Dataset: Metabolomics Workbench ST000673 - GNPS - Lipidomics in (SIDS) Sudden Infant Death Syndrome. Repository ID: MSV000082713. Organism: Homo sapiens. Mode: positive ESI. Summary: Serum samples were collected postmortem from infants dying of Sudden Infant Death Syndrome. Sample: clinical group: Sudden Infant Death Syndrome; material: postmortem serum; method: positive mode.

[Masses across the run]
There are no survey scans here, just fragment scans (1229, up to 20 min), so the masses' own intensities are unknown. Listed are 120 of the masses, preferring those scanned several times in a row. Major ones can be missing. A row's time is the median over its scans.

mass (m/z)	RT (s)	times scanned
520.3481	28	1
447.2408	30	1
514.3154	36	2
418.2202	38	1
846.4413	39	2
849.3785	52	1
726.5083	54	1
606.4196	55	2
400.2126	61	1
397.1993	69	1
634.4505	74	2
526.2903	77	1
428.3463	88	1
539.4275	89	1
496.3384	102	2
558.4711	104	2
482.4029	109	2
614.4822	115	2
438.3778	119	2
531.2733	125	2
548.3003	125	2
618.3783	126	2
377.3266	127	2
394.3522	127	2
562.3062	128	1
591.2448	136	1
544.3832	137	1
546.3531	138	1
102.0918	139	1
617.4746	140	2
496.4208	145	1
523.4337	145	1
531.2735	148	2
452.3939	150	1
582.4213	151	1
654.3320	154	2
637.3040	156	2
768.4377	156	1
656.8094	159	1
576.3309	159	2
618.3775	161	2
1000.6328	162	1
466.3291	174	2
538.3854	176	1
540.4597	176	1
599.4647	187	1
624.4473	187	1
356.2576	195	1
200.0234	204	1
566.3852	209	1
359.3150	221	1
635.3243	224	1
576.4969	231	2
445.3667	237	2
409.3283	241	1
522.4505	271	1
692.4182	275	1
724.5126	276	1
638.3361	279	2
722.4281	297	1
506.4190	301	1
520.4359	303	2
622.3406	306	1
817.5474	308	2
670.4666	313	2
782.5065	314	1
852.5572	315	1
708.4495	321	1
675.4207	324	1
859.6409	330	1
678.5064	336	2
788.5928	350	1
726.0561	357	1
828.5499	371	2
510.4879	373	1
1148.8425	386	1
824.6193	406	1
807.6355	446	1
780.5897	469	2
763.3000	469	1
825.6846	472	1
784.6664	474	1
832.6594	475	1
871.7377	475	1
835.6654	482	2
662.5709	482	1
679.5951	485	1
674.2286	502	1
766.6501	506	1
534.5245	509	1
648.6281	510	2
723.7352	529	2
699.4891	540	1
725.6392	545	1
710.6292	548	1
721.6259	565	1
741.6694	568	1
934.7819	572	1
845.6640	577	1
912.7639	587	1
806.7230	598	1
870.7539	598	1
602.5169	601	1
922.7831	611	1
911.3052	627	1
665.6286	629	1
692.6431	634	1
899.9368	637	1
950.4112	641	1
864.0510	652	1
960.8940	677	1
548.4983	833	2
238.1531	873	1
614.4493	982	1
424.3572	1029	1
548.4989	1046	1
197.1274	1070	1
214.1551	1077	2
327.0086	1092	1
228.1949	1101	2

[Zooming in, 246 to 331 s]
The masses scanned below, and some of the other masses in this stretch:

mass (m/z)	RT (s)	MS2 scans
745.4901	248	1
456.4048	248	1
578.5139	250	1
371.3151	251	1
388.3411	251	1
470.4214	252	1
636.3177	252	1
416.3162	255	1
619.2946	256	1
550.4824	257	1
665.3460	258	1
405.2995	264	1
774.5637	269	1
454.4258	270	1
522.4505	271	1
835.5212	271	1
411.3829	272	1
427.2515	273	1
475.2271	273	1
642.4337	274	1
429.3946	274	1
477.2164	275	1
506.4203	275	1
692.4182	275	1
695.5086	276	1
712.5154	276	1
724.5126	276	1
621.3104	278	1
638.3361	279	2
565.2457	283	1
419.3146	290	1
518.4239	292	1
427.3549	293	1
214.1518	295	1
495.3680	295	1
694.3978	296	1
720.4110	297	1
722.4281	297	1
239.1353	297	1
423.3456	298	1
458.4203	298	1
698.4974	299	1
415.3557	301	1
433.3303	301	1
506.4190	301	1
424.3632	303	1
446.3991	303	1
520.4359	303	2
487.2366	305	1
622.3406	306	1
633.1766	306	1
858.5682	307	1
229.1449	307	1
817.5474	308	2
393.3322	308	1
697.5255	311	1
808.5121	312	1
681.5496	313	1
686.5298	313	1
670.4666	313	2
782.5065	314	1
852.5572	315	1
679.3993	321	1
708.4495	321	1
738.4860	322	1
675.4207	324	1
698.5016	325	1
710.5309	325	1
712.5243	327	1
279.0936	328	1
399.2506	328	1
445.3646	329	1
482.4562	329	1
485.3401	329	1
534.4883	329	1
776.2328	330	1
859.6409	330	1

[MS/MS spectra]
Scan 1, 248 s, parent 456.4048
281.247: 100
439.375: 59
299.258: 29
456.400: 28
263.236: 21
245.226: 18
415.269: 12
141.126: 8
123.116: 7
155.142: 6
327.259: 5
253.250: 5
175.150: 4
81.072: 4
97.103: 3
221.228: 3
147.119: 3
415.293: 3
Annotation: C27H54NO4+; most likely C27H50O4 as [M+NH4]+. No structure assigned. Confidence 0.90.
Peak formulas, by exact mass: m/z 456.400 C27H54NO4+ precursor | m/z 439.375 C27H51O4+ loss of NH3 | m/z 299.258 C18H35O3+ loss of C9H19NO | m/z 281.247 C18H33O2+ loss of C9H21NO2 | m/z 245.226 C18H29+ | m/z 123.116 C9H15+

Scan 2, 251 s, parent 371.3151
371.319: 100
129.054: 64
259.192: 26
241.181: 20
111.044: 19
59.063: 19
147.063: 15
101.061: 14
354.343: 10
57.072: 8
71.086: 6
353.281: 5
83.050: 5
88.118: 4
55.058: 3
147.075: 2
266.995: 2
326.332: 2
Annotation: [M+H]+ of C22H42O4; best candidate, uncertain: Di(2-ethylhexyl) adipate, CCCCC(CC)COC(=O)CCCCC(=O)OCC(CC)CCCC. Confidence 0.66. Likely class: Fatty Acyls. A better scan would help confirm this.
Peak formulas, by exact mass: m/z 371.319 C22H43O4+ precursor | m/z 259.192 C14H27O4+ loss of C8H16 | m/z 241.181 C14H25O3+ loss of C8H18O | m/z 129.054 C6H9O3+ | m/z 111.044 C6H7O2+ | m/z 83.050 C5H7O+ | m/z 71.086 C5H11+
Ranked candidates for C22H42O4 [M+H]+: Di(2-ethylhexyl) adipate, CCCCC(CC)COC(=O)CCCCC(=O)OCC(CC)CCCC (66%) | bis(2,2,4-trimethylpentyl) hexanedioate, CC(C)CC(C)(C)COC(=O)CCCCC(=O)OCC(C)(C)CC(C)C (4%) | Dioctyl adipate, CCCCCCCCOC(=O)CCCCC(=O)OCCCCCCCC (3%) | other (27%)

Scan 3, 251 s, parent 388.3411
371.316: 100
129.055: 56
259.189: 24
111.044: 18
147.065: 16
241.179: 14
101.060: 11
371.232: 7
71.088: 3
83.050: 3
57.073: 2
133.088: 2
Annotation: Comes out with scan 2, and together they fit one molecule, C22H42O4, as [M+H]+ there and [M+NH4]+ here. The ion is then C22H46NO4+.
Peak formulas, by exact mass: m/z 371.316 C22H43O4+ loss of NH3 | m/z 259.189 C14H27O4+ loss of C8H19N | m/z 147.065 C6H11O4+ | m/z 129.055 C6H9O3+ | m/z 111.044 C6H7O2+ | m/z 101.060 C5H9O2+

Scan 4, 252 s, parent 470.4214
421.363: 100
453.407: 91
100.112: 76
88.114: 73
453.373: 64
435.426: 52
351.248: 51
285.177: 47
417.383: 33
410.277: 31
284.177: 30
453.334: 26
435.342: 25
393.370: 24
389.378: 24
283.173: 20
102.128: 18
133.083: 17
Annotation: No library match. No confident formula. By mass alone: 102.128 C6H16N+, 100.112 C6H14N+.

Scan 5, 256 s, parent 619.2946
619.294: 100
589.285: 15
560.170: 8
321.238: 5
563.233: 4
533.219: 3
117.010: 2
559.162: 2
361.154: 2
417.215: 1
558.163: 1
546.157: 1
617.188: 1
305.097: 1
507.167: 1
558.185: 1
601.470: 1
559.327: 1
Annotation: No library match. No confident formula. Neutral losses: CH2O to 589.285, C4H8 to 563.233.

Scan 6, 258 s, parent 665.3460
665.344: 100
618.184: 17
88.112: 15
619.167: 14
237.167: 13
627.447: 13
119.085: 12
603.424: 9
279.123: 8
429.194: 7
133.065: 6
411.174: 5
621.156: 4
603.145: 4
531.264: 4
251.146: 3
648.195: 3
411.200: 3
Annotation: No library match. No confident formula. By mass alone: 119.085 C9H11+, 88.112 C5H14N+.

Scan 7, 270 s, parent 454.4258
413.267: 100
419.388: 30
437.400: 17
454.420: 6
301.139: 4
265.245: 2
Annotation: C28H56NO3+; most likely C28H52O3 as [M+NH4]+. No structure assigned. Some main peaks are unassigned, so the spectrum may be mixed.

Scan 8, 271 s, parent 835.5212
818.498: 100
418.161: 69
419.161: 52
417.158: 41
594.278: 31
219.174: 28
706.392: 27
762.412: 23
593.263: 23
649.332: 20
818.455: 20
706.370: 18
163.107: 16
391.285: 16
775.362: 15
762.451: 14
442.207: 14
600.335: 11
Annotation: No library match. No confident formula. Neutral losses: NH3 to 818.498. By mass alone: 163.107 C6H15N2O3+.

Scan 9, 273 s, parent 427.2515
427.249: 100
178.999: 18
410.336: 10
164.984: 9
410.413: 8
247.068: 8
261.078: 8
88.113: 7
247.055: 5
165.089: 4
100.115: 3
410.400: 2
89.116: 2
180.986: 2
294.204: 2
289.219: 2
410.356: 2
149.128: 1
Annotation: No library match. No confident formula. By mass alone: 149.128 C6H17N2O2+, 88.113 C5H14N+.

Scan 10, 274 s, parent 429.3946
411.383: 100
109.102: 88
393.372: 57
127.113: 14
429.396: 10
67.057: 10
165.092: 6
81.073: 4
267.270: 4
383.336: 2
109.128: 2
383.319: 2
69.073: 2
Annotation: C26H53O4+; most likely C26H52O4 as [M+H]+. No structure assigned. Confidence 1.00. Likely class: Fatty Acyls.
Peak formulas, by exact mass: m/z 429.396 C26H53O4+ precursor | m/z 411.383 C26H51O3+ loss of H2O | m/z 393.372 C26H49O2+ loss of 2 H2O | m/z 127.113 C8H15O+ | m/z 109.102 C8H13+

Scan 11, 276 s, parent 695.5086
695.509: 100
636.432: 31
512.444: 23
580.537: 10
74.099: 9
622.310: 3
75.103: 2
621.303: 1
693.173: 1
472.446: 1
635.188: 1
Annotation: The ion is C37H73N2NaO6P+.

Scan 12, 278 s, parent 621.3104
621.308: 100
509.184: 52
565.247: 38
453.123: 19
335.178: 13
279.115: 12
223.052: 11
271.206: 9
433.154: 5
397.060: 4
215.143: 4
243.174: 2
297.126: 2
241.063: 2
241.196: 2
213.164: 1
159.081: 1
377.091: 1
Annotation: C33H51O7P2+; most likely C33H50O7P2 as [M+H]+. No structure assigned. Confidence 0.95. Likely class: Benzene and substituted derivatives.
Peak formulas, by exact mass: m/z 621.308 C33H51O7P2+ precursor | m/z 565.247 C29H43O7P2+ loss of C4H8 | m/z 509.184 C25H35O7P2+ loss of C8H16 | m/z 453.123 C21H27O7P2+ loss of C12H24 | m/z 433.154 C19H31O7P2+ loss of C14H20 | m/z 397.060 C17H19O7P2+ | m/z 271.206 C19H27O+ | m/z 223.052 C11H12O3P+ | m/z 215.143 C15H19O+

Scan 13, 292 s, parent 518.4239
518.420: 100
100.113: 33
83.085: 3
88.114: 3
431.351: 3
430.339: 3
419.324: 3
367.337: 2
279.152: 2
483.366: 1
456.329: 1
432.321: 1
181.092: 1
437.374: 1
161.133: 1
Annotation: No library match. No confident formula. By mass alone: 100.113 C6H14N+, 83.085 C6H11+.

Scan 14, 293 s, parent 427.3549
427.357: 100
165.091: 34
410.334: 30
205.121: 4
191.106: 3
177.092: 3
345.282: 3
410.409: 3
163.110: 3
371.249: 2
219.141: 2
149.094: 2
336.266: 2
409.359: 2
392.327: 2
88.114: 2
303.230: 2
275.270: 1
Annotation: Tentative composition C29H47O2+. Another ion of the same compound would help confirm this. Confidence 0.58.
Peak formulas, by exact mass: m/z 427.357 C29H47O2+ precursor | m/z 345.282 C23H37O2+ loss of C6H10 | m/z 205.121 C13H17O2+ | m/z 191.106 C12H15O2+ | m/z 177.092 C11H13O2+ | m/z 165.091 C10H13O2+

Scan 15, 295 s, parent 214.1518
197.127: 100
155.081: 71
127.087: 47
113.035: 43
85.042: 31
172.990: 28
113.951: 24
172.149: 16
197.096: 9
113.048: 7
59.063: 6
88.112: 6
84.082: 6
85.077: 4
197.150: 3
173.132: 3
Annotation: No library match. No confident formula. Neutral losses: NH3 to 197.127. By mass alone: 88.112 C5H14N+.

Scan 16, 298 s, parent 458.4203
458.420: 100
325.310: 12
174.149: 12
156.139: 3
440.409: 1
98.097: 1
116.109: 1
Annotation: C27H56NO4+; most likely C27H55NO4 as [M+H]+. No structure assigned. Confidence 0.94. Likely class: Fatty Acyls.
Peak formulas, by exact mass: m/z 458.420 C27H56NO4+ precursor | m/z 440.409 C27H54NO3+ loss of H2O | m/z 325.310 C21H41O2+ loss of C6H15NO2 | m/z 174.149 C9H20NO2+ | m/z 156.139 C9H18NO+ | m/z 98.097 C6H12N+
Ranked candidates for C27H55NO4 [M+H]+: CCCCCCCCCCCCCCCCCC(=O)OC(C)CN(CC(C)O)CC(C)O (in silico) (10%) | other (90%)

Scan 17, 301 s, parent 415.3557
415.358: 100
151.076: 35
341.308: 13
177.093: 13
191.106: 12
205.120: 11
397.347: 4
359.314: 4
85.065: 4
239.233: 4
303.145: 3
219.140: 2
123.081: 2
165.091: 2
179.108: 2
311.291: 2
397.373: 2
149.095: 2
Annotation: The ion is C28H47O2+. Confidence 0.97.
Peak formulas, by exact mass: m/z 415.358 C28H47O2+ precursor | m/z 397.347 C28H45O+ loss of H2O | m/z 219.140 C14H19O2+ loss of C14H28 | m/z 191.106 C12H15O2+ | m/z 179.108 C11H15O2+ | m/z 165.091 C10H13O2+ | m/z 151.076 C9H11O2+ | m/z 149.095 C10H13O+ | m/z 123.081 C8H11O+ | m/z 85.065 C5H9O+
Ranked candidates for C28H46O2 [M+H]+: CC(C)=CCCC(C)CCCC(C)CCCC1(C)CCc2cc(O)c(C)c(C)c2O1 (19%) | CC(C)=CCCC(C)CCCC(C)CCCC1(C)CCc2c(C)c(O)cc(C)c2O1 (12%) | other (69%)

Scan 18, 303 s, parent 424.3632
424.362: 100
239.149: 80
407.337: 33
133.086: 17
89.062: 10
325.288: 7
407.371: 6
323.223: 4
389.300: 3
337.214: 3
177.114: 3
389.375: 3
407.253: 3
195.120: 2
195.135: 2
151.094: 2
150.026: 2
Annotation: Tentative composition C22H50NO6+. This spectrum alone may not be enough to confirm it. Confidence 0.63.
Peak formulas, by exact mass: m/z 424.362 C22H50NO6+ precursor | m/z 407.337 C22H47O6+ loss of NH3 | m/z 239.149 C10H23O6+ loss of C12H27N
Ranked candidates for C22H46O6 [M+NH4]+: Laureth-5, CCCCCCCCCCCCOCCOCCOCCOCCOCCO (39%) | other (61%)

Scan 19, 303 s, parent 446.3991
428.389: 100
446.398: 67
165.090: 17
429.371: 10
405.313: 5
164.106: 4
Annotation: C29H52NO2+ fits the precursor's mass; [M+H]+ of C29H51NO2. Structure not assigned.
Peak formulas, by exact mass: m/z 446.398 C29H52NO2+ precursor | m/z 429.371 C29H49O2+ loss of NH3 | m/z 428.389 C29H50NO+ loss of H2O | m/z 165.090 C10H13O2+

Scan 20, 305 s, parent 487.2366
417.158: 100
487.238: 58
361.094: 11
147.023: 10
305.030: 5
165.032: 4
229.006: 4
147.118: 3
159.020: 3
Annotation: C24H41O6P2+; most likely C24H40O6P2 as [M+H]+. No structure assigned. Confidence 0.78.
Peak formulas, by exact mass: m/z 487.238 C24H41O6P2+ precursor | m/z 417.158 C19H31O6P2+ loss of C5H10
Ranked candidates for C24H40O6P2 [M+H]+: CC(C)(C)COP1OCC2(CO1)COP(Oc1ccc(C(C)(C)C)cc1C(C)(C)C)OC2 (in silico) (20%) | other (80%)

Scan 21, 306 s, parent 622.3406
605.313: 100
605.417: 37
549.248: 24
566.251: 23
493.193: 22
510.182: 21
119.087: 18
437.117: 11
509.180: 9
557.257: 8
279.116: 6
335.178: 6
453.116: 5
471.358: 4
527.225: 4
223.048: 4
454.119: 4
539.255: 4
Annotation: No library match. No confident formula. Neutral losses: NH3 to 605.313. By mass alone: 119.087 C9H11+.

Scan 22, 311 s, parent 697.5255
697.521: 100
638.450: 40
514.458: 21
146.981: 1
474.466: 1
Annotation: [M+Na]+ of SM 32:1;O2, C37H75N2O6P. Confidence 0.96.
Peak formulas, by exact mass: m/z 697.521 C37H75N2NaO6P+ precursor | m/z 638.450 C34H66NNaO6P+ loss of C3H9N

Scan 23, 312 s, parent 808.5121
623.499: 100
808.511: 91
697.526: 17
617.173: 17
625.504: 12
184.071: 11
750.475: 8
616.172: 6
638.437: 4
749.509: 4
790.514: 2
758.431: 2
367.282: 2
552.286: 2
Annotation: Lipid: PS 38:6 (C44H74NO10P, [M+H]+).
Peak formulas, by exact mass: m/z 808.511 C44H75NO10P+ precursor | m/z 750.475 C41H69NO9P+ loss of C3H6O | m/z 638.437 C32H65NO9P+ loss of C12H10O

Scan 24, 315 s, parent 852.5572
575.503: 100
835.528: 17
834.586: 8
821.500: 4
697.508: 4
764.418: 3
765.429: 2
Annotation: Fragments are those of a phosphatidylinositol. Mass fits PI 34:2, C43H79O13P, as [M+NH4]+. Sum composition; the individual chains are not resolved.
Peak formulas, by exact mass: m/z 575.503 C37H67O4+

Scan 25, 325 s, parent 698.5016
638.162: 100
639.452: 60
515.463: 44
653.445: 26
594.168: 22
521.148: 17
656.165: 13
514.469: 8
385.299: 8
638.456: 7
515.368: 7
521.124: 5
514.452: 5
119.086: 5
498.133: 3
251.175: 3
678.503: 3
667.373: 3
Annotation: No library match. No confident formula. Neutral losses: C2H7N to 653.445. By mass alone: 119.086 C9H11+.

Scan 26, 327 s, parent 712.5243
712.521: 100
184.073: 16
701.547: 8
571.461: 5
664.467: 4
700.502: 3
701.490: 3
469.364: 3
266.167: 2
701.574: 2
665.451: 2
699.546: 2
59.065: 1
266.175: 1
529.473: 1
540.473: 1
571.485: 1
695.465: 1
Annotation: ether phosphatidylcholine; PC O-32:4; C40H74NO7P; [M+H]+. Only the total of carbons and double bonds is known.
Peak formulas, by exact mass: m/z 712.521 C40H75NO7P+ precursor | m/z 664.467 C38H67NO6P+ | m/z 571.485 C34H68O4P+ loss of C6H7NO3 | m/z 529.473 C32H66O3P+ loss of C8H9NO4 | m/z 469.364 C24H54O6P+ | m/z 266.175 C15H24NO3+ | m/z 184.073 C5H15NO4P+

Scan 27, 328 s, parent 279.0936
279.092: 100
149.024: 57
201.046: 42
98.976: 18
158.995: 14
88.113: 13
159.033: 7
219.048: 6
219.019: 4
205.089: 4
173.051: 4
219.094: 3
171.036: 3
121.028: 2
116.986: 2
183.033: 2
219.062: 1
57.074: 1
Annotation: The ion is C18H16OP+.

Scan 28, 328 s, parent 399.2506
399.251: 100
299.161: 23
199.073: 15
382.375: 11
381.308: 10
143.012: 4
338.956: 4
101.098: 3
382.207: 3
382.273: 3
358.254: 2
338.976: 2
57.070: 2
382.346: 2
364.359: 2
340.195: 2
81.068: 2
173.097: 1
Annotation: The ion is C18H40O7P+. A better scan would help confirm this.

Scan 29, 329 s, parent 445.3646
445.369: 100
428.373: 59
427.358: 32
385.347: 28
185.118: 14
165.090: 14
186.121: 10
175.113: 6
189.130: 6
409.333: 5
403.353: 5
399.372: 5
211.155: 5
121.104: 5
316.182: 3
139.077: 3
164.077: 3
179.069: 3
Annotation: Tentative composition C29H49O3+. A better scan would help confirm this.

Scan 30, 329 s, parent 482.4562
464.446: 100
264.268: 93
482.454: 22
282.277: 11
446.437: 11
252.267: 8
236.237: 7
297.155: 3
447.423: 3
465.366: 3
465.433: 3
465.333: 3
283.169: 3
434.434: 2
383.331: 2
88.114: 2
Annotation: ceramide; Cer 18:1;O2/12:0; C30H59NO3; [M+H]+.
Peak formulas, by exact mass: m/z 482.454 C30H60NO3+ precursor | m/z 464.446 C30H58NO2+ loss of H2O | m/z 446.437 C30H56NO+ loss of 2 H2O | m/z 264.268 C18H34N+ | m/z 252.267 C17H34N+ | m/z 236.237 C16H30N+

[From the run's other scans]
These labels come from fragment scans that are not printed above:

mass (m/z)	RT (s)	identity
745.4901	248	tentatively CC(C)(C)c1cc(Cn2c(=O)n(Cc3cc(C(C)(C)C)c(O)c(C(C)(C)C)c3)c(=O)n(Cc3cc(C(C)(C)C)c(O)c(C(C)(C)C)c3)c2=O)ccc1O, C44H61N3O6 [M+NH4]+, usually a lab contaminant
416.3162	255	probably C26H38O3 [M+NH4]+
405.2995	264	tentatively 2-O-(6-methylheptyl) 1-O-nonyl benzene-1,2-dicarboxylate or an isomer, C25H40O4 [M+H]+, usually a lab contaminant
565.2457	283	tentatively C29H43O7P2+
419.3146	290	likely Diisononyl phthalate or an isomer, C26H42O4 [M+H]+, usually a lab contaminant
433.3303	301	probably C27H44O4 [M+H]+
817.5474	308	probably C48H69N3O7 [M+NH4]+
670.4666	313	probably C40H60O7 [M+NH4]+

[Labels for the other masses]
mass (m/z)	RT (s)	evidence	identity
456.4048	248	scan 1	probably C27H50O4 [M+NH4]+
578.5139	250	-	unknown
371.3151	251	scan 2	tentatively Di(2-ethylhexyl) adipate, C22H42O4 [M+H]+, usually a lab contaminant
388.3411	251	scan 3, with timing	probably [M+NH4]+ of the molecule that gives 371.3151 (tentatively Di(2-ethylhexyl) adipate), usually a lab contaminant
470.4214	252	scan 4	unknown
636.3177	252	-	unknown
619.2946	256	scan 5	unknown
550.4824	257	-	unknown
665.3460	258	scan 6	unknown
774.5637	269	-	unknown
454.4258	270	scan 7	probably C28H52O3 [M+NH4]+ (the spectrum may be mixed)
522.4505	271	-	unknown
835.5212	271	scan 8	unknown
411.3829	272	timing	probably [M+H-H2O]+ of the molecule that gives 429.3946 (C26H52O4)
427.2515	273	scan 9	unknown
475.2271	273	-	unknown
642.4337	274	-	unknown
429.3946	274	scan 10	probably C26H52O4 [M+H]+
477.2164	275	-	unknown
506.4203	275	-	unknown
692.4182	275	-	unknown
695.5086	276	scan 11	probably C37H73N2NaO6P+
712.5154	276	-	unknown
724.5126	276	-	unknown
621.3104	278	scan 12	probably C33H50O7P2 [M+H]+
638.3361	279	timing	probably [M+NH4]+ of the molecule that gives 621.3104 (C33H50O7P2)
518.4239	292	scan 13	unknown
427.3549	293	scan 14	tentatively C29H47O2+
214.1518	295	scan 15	unknown
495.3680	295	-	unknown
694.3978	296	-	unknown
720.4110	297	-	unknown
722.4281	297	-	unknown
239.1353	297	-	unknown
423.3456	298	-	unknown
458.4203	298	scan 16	probably C27H55NO4 [M+H]+
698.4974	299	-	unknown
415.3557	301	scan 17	C28H47O2+
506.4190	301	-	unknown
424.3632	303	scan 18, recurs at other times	tentatively C22H50NO6+ (perhaps background, or a peak's tail)
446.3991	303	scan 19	probably C29H51NO2 [M+H]+
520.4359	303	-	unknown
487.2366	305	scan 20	probably C24H40O6P2 [M+H]+
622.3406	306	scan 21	unknown
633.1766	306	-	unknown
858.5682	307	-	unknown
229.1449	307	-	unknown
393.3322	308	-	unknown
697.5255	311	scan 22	SM 32:1;O2, C37H75N2O6P [M+Na]+
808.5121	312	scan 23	PS 38:6, C44H74NO10P [M+H]+
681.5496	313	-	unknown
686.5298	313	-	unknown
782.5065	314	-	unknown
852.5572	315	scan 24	PI 34:2, C43H79O13P [M+NH4]+
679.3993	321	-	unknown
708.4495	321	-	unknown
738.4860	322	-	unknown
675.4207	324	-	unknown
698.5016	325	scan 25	unknown
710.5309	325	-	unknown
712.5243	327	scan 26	PC O-32:4, C40H74NO7P [M+H]+
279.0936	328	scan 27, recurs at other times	probably C18H16OP+ (perhaps background, or a peak's tail)
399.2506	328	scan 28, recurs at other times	probably C18H40O7P+ (perhaps background, or a peak's tail)
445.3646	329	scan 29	tentatively C29H49O3+
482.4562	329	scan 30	Cer 18:1;O2/12:0, C30H59NO3 [M+H]+
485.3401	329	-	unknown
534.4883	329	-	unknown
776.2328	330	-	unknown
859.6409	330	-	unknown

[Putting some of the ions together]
- At 251 s, 2 masses probably come from one molecule, tentatively Di(2-ethylhexyl) adipate (C22H42O4), usually a lab contaminant: 371.3151 [M+H]+ and 388.3411 [M+NH4]+.
- At 274 s, 2 masses probably come from one molecule, C26H52O4: 429.3946 [M+H]+ and 411.3829 [M+H-H2O]+.
- At 278 s, 2 masses probably come from one molecule, C33H50O7P2: 621.3104 [M+H]+ and 638.3361 [M+NH4]+.